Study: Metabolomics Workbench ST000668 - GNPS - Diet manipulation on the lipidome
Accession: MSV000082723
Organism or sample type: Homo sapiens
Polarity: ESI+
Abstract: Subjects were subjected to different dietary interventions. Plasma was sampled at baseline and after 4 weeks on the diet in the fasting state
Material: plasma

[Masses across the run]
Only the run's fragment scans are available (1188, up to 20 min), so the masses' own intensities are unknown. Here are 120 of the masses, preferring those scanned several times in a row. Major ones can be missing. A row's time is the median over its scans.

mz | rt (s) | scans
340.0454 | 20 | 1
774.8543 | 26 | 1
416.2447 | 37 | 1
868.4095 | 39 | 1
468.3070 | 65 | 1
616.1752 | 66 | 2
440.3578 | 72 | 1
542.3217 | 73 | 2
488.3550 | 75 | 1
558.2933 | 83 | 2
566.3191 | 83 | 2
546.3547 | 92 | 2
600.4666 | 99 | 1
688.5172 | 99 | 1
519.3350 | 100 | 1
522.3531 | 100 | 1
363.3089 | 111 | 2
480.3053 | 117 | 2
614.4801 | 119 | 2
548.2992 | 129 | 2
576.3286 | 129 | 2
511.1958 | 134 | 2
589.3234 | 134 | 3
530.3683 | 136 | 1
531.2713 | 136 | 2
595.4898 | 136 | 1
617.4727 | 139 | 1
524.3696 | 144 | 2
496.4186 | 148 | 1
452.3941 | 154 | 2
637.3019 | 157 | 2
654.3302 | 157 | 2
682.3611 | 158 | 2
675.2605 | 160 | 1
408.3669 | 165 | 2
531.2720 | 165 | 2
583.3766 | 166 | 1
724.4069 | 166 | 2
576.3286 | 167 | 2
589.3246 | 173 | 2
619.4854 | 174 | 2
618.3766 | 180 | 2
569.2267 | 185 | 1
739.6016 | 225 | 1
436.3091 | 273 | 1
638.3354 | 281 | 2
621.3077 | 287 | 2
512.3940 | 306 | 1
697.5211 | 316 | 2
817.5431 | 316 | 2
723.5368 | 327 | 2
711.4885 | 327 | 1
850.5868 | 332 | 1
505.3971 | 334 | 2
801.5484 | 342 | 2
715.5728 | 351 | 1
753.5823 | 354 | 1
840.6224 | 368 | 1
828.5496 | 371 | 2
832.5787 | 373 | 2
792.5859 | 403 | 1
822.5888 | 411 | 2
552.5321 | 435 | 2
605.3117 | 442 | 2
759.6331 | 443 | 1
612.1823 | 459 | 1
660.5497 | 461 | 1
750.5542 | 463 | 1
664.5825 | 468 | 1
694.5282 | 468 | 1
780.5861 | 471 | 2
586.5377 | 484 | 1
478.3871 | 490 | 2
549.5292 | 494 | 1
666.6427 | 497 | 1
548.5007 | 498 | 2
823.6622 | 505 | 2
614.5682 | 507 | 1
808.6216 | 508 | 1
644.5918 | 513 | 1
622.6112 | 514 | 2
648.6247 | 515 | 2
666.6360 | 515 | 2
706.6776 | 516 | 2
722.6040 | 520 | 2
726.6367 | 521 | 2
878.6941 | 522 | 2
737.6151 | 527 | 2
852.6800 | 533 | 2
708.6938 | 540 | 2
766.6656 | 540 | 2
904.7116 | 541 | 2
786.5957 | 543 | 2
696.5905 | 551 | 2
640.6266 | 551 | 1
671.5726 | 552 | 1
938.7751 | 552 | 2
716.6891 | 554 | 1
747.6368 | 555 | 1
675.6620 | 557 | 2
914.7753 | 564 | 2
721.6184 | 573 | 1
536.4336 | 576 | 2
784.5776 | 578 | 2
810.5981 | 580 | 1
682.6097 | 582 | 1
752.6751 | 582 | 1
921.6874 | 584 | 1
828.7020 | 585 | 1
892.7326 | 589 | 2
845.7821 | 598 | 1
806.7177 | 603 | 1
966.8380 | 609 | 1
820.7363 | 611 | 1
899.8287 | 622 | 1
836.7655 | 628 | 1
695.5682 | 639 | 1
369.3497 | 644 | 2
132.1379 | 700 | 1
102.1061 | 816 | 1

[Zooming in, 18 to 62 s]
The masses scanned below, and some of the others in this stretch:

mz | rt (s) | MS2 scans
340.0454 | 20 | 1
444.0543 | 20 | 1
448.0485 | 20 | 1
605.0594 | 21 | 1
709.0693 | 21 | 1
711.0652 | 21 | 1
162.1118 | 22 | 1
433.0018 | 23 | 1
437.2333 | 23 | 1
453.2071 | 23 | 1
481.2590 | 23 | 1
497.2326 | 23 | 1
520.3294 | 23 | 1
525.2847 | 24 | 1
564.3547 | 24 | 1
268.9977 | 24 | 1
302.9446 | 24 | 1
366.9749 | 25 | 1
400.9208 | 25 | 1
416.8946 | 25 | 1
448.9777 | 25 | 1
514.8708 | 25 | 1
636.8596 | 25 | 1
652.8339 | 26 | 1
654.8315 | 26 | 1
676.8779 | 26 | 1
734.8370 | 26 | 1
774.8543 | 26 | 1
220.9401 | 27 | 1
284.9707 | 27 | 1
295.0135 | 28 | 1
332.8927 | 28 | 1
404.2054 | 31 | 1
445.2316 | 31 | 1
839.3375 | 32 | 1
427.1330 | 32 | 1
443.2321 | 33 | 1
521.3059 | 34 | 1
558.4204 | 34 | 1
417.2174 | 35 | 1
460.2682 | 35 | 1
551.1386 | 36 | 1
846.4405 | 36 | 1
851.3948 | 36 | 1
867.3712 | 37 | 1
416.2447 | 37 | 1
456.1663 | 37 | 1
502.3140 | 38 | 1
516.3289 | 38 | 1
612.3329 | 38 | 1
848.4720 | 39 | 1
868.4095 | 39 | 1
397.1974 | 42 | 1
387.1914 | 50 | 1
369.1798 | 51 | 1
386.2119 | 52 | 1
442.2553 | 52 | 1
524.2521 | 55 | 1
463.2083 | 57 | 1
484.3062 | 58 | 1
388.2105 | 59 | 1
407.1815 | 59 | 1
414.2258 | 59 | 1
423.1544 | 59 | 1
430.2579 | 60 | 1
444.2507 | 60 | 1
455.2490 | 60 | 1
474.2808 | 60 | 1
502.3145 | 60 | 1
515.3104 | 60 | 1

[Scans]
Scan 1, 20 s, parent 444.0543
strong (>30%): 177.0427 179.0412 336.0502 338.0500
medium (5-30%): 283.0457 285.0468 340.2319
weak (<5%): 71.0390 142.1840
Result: Ranked ion formulas (unconfirmed): C20H14NO11+, score 0.52. Top candidate: [M+NH4]+ of C20H10O11.

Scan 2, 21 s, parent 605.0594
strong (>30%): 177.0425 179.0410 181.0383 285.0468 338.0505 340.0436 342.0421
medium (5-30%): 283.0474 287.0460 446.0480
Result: Likely inorganic or metal-containing ion. A better scan would help confirm this. (p = 0.76)

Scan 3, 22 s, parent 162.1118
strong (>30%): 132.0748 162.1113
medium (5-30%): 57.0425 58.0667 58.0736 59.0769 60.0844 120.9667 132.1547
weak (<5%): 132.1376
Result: Ion formula C7H16NO3+; adduct and structure open. A better scan would help confirm this. Some main peaks are unassigned, so the spectrum may be mixed.

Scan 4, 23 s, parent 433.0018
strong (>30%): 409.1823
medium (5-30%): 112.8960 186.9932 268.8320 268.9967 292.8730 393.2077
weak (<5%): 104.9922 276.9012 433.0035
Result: Likely salt cluster ion: C10H15O10Na6+. A better scan would help confirm this. (p = 0.76)

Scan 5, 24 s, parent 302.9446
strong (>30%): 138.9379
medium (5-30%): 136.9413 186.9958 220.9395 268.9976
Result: Likely inorganic or metal-containing ion. (p = 0.80)

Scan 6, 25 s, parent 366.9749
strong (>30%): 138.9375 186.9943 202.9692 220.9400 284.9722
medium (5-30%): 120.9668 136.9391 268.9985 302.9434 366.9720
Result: Likely inorganic or metal-containing ion. (p = 0.80)

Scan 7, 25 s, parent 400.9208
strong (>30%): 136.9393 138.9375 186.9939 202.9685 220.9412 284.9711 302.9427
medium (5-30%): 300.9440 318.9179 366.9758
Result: Likely inorganic or metal-containing ion. (p = 0.80)

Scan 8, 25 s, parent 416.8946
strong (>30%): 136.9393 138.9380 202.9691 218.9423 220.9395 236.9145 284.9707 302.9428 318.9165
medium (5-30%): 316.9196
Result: Likely inorganic or metal-containing ion. (p = 0.80)

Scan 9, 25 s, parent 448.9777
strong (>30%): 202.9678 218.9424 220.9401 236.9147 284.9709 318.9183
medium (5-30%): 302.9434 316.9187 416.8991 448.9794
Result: Likely inorganic or metal-containing ion. (p = 0.80)

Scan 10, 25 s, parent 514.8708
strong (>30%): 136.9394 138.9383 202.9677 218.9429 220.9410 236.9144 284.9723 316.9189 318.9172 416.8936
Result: Likely inorganic or metal-containing ion. (p = 0.80)

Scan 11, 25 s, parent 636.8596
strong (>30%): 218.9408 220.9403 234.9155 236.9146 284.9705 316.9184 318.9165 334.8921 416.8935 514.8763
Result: Likely inorganic or metal-containing ion. A better scan would help confirm this. (p = 0.76)

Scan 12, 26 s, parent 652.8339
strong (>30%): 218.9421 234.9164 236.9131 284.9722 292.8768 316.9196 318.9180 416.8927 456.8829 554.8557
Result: Likely inorganic or metal-containing ion. (p = 0.80)

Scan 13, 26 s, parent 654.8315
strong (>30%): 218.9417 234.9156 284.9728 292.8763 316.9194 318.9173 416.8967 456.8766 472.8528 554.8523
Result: Likely inorganic or metal-containing ion. (p = 0.80)

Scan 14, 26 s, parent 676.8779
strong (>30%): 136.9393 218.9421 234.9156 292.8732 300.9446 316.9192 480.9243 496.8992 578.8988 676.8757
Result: Likely inorganic or metal-containing ion. (p = 0.80)

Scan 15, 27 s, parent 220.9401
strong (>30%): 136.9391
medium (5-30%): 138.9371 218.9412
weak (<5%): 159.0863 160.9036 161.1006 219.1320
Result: Likely inorganic or metal-containing ion. A better scan would help confirm this. (p = 0.78)

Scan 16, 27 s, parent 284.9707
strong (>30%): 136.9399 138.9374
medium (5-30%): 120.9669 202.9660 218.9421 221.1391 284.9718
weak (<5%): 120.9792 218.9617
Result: Likely inorganic or metal-containing ion. (p = 0.80)

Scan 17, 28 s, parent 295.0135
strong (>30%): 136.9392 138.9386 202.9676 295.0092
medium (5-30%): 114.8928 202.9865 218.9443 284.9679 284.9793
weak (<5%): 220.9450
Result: Likely inorganic or metal-containing ion. (p = 0.80)

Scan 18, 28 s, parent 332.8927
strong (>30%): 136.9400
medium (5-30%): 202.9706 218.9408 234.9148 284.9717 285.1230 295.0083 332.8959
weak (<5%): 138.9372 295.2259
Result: Likely inorganic or metal-containing ion. (p = 0.80)

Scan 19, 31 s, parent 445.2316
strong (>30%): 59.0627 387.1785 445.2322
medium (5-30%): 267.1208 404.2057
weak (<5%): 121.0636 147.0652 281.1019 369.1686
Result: Ion formula C24H33N2O6+; adduct and structure open. Another ion of the same compound would help confirm this. (p = 0.96).
Peak assignments: 267.1208: C14H19O5+; 387.1785: C22H27O6+ (C2H6N2 lost); 404.2057: C22H30NO6+ (C2H3N lost); 445.2322: precursor

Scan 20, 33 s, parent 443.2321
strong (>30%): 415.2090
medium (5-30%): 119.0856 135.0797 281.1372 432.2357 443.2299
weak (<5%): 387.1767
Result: Tentative composition C28H31N2O3+. A better scan would help confirm this. Some main peaks are unassigned, so the spectrum may be mixed.

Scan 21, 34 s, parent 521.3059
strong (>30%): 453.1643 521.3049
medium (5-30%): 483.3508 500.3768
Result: Tentative composition C24H50KO9+. Another ion of the same compound would help confirm this. Some main peaks are unassigned, so the spectrum may be mixed.

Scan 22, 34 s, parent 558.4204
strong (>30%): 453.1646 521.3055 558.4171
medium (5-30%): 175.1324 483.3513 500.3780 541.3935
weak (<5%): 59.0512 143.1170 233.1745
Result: Tentative composition C27H60NO10+. A better scan would help confirm this. Some main peaks are unassigned, so the spectrum may be mixed.

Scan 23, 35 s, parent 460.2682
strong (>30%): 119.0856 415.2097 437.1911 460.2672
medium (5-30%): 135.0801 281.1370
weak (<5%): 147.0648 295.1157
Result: Tentative composition C26H38NO6+. (p = 0.59).
Peak assignments: 119.0856: C9H11+; 135.0801: C9H11O+; 281.1370: C15H21O5+; 415.2097: C24H31O6+ (C2H7N lost); 460.2672: precursor

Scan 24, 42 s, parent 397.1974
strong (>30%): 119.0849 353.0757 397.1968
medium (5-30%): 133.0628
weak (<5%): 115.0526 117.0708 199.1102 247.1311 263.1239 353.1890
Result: Ion formula C24H29O5+; adduct and structure open. A better scan would help confirm this. (p = 0.92).
Ranked candidates for C24H30O6 [M+H-H2O]+: Dimethyldibenzylidene sorbitol, Cc1ccc(C2OC3COC(c4ccc(C)c(C)c4)OC3C(C(O)CO)O2)cc1C, p=0.17; Cc1ccc(C)c(C2OC3COC(c4cc(C)ccc4C)OC3C(C(O)CO)O2)c1, p=0.06; something else, p=0.77
Peak assignments: 119.0849: C9H11+; 247.1311: C15H19O3+; 397.1968: precursor

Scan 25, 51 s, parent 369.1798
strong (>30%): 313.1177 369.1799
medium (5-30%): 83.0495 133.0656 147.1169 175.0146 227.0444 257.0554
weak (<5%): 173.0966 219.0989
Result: Tentative composition C21H25N2O4+. (p = 0.73).
Peak assignments: 83.0495: C5H7O+; 133.0656: C9H9O+; 147.1169: C11H15+; 173.0966: C12H13O+; 227.0444: C12H7N2O3+; 257.0554: C13H9N2O4+; 313.1177: C17H17N2O4+ (C4H8 lost); 369.1799: precursor

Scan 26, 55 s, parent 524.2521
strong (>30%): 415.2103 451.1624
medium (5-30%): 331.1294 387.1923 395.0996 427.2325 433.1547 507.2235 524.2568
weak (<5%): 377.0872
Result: No annotation.

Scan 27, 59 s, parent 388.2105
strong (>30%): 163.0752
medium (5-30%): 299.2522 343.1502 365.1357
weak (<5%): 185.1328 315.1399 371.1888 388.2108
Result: Tentative composition C22H30NO5+. (p = 0.82).
Peak assignments: 163.0752: C10H11O2+; 388.2108: precursor

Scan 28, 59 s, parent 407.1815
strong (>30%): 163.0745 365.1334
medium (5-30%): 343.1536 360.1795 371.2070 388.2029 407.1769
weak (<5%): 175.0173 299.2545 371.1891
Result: Ion C23H28NaO5+, likely [M+Na]+ of C23H28O5; structure open. Another ion of the same compound would help confirm this. (p = 0.71).
Peak assignments: 163.0745: C10H11O2+; 343.1536: C20H23O5+ (C3H5Na lost); 365.1334: C20H22NaO5+ (C3H6 lost)

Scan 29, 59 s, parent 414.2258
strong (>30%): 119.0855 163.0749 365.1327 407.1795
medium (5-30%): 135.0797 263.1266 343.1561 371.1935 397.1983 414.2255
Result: Ion C24H32NO5+, likely [M+NH4]+ of C24H28O5; structure open. A better scan would help confirm this. (p = 0.86).
Peak assignments: 119.0855: C9H11+; 135.0797: C9H11O+; 163.0749: C10H11O2+; 263.1266: C15H19O4+; 397.1983: C24H29O5+ (NH3 lost); 414.2255: precursor

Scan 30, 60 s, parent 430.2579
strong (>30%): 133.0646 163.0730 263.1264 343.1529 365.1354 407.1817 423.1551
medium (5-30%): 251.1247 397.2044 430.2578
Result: Unknown.

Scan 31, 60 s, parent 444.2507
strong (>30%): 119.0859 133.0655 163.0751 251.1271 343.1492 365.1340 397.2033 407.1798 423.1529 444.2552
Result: Small ions: 119.0859 C9H11+.

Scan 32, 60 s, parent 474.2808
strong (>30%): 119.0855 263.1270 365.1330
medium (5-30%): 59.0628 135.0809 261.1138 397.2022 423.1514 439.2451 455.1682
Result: Mass differences fit H2O + NH3 to 439.2451. Small ions: 135.0809 C9H11O+, 119.0855 C9H11+.

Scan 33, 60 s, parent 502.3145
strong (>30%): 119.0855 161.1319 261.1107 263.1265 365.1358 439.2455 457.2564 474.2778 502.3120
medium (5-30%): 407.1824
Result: Ranked ion formulas (unconfirmed): C29H44NO6+, score 0.38. Mass differences fit C2H7N to 457.2564. Small ions: 161.1319 C12H17+, 119.0855 C9H11+.

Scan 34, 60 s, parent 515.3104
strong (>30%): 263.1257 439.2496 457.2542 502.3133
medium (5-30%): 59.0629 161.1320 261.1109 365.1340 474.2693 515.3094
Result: Small ions: 161.1320 C12H17+.

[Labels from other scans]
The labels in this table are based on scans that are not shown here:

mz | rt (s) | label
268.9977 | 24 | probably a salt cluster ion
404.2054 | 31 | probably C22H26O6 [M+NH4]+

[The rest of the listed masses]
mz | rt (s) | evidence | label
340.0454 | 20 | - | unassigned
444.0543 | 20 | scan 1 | unassigned
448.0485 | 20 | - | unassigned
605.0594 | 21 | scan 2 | probably an inorganic or metal-containing ion
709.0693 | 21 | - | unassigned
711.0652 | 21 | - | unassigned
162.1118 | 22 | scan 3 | probably C7H16NO3+ (the spectrum may be mixed)
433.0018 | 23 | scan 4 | probably a salt cluster ion
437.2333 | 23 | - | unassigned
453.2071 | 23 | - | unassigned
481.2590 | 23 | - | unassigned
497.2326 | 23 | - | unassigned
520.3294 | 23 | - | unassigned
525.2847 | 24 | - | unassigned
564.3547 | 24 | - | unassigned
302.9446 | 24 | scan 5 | probably an inorganic or metal-containing ion
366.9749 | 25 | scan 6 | probably an inorganic or metal-containing ion
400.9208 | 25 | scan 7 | probably an inorganic or metal-containing ion
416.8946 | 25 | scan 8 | probably an inorganic or metal-containing ion
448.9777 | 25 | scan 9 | probably an inorganic or metal-containing ion
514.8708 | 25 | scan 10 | probably an inorganic or metal-containing ion
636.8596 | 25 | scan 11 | probably an inorganic or metal-containing ion
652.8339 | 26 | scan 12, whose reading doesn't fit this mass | unassigned
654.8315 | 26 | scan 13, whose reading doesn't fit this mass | unassigned
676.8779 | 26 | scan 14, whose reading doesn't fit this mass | unassigned
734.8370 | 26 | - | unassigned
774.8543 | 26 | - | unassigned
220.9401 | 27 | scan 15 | probably an inorganic or metal-containing ion
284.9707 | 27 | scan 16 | probably an inorganic or metal-containing ion
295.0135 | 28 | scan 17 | probably an inorganic or metal-containing ion
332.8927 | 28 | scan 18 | probably an inorganic or metal-containing ion
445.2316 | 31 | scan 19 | probably C24H33N2O6+
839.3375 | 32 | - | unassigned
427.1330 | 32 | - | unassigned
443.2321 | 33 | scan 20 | tentatively C28H31N2O3+ (the spectrum may be mixed)
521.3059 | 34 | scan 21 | tentatively C24H50KO9+ (the spectrum may be mixed)
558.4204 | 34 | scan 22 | tentatively C27H60NO10+ (the spectrum may be mixed)
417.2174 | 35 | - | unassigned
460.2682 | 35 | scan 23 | tentatively C26H38NO6+
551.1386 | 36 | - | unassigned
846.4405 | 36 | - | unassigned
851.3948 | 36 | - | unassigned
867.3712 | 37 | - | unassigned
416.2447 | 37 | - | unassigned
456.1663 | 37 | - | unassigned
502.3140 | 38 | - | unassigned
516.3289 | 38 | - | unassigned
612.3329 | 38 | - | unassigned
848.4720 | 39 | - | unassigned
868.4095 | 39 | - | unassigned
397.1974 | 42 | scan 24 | probably C24H29O5+
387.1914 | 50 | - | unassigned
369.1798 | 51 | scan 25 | tentatively C21H25N2O4+
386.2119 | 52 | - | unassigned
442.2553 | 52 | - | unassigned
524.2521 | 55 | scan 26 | unassigned
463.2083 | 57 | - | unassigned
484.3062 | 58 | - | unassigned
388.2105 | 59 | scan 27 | tentatively C22H30NO5+
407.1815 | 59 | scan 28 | probably C23H28O5 [M+Na]+
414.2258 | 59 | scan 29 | probably C24H28O5 [M+NH4]+
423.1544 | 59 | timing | probably [M+K]+ of the molecule that gives 407.1815 (C23H28O5)
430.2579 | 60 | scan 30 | unassigned
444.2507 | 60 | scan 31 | unassigned
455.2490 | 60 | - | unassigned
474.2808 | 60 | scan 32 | unassigned
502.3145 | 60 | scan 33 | unassigned
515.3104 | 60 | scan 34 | unassigned

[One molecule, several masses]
- At 59 s, 2 masses probably come from one molecule, C23H28O5: 407.1815 [M+Na]+ and 423.1544 [M+K]+.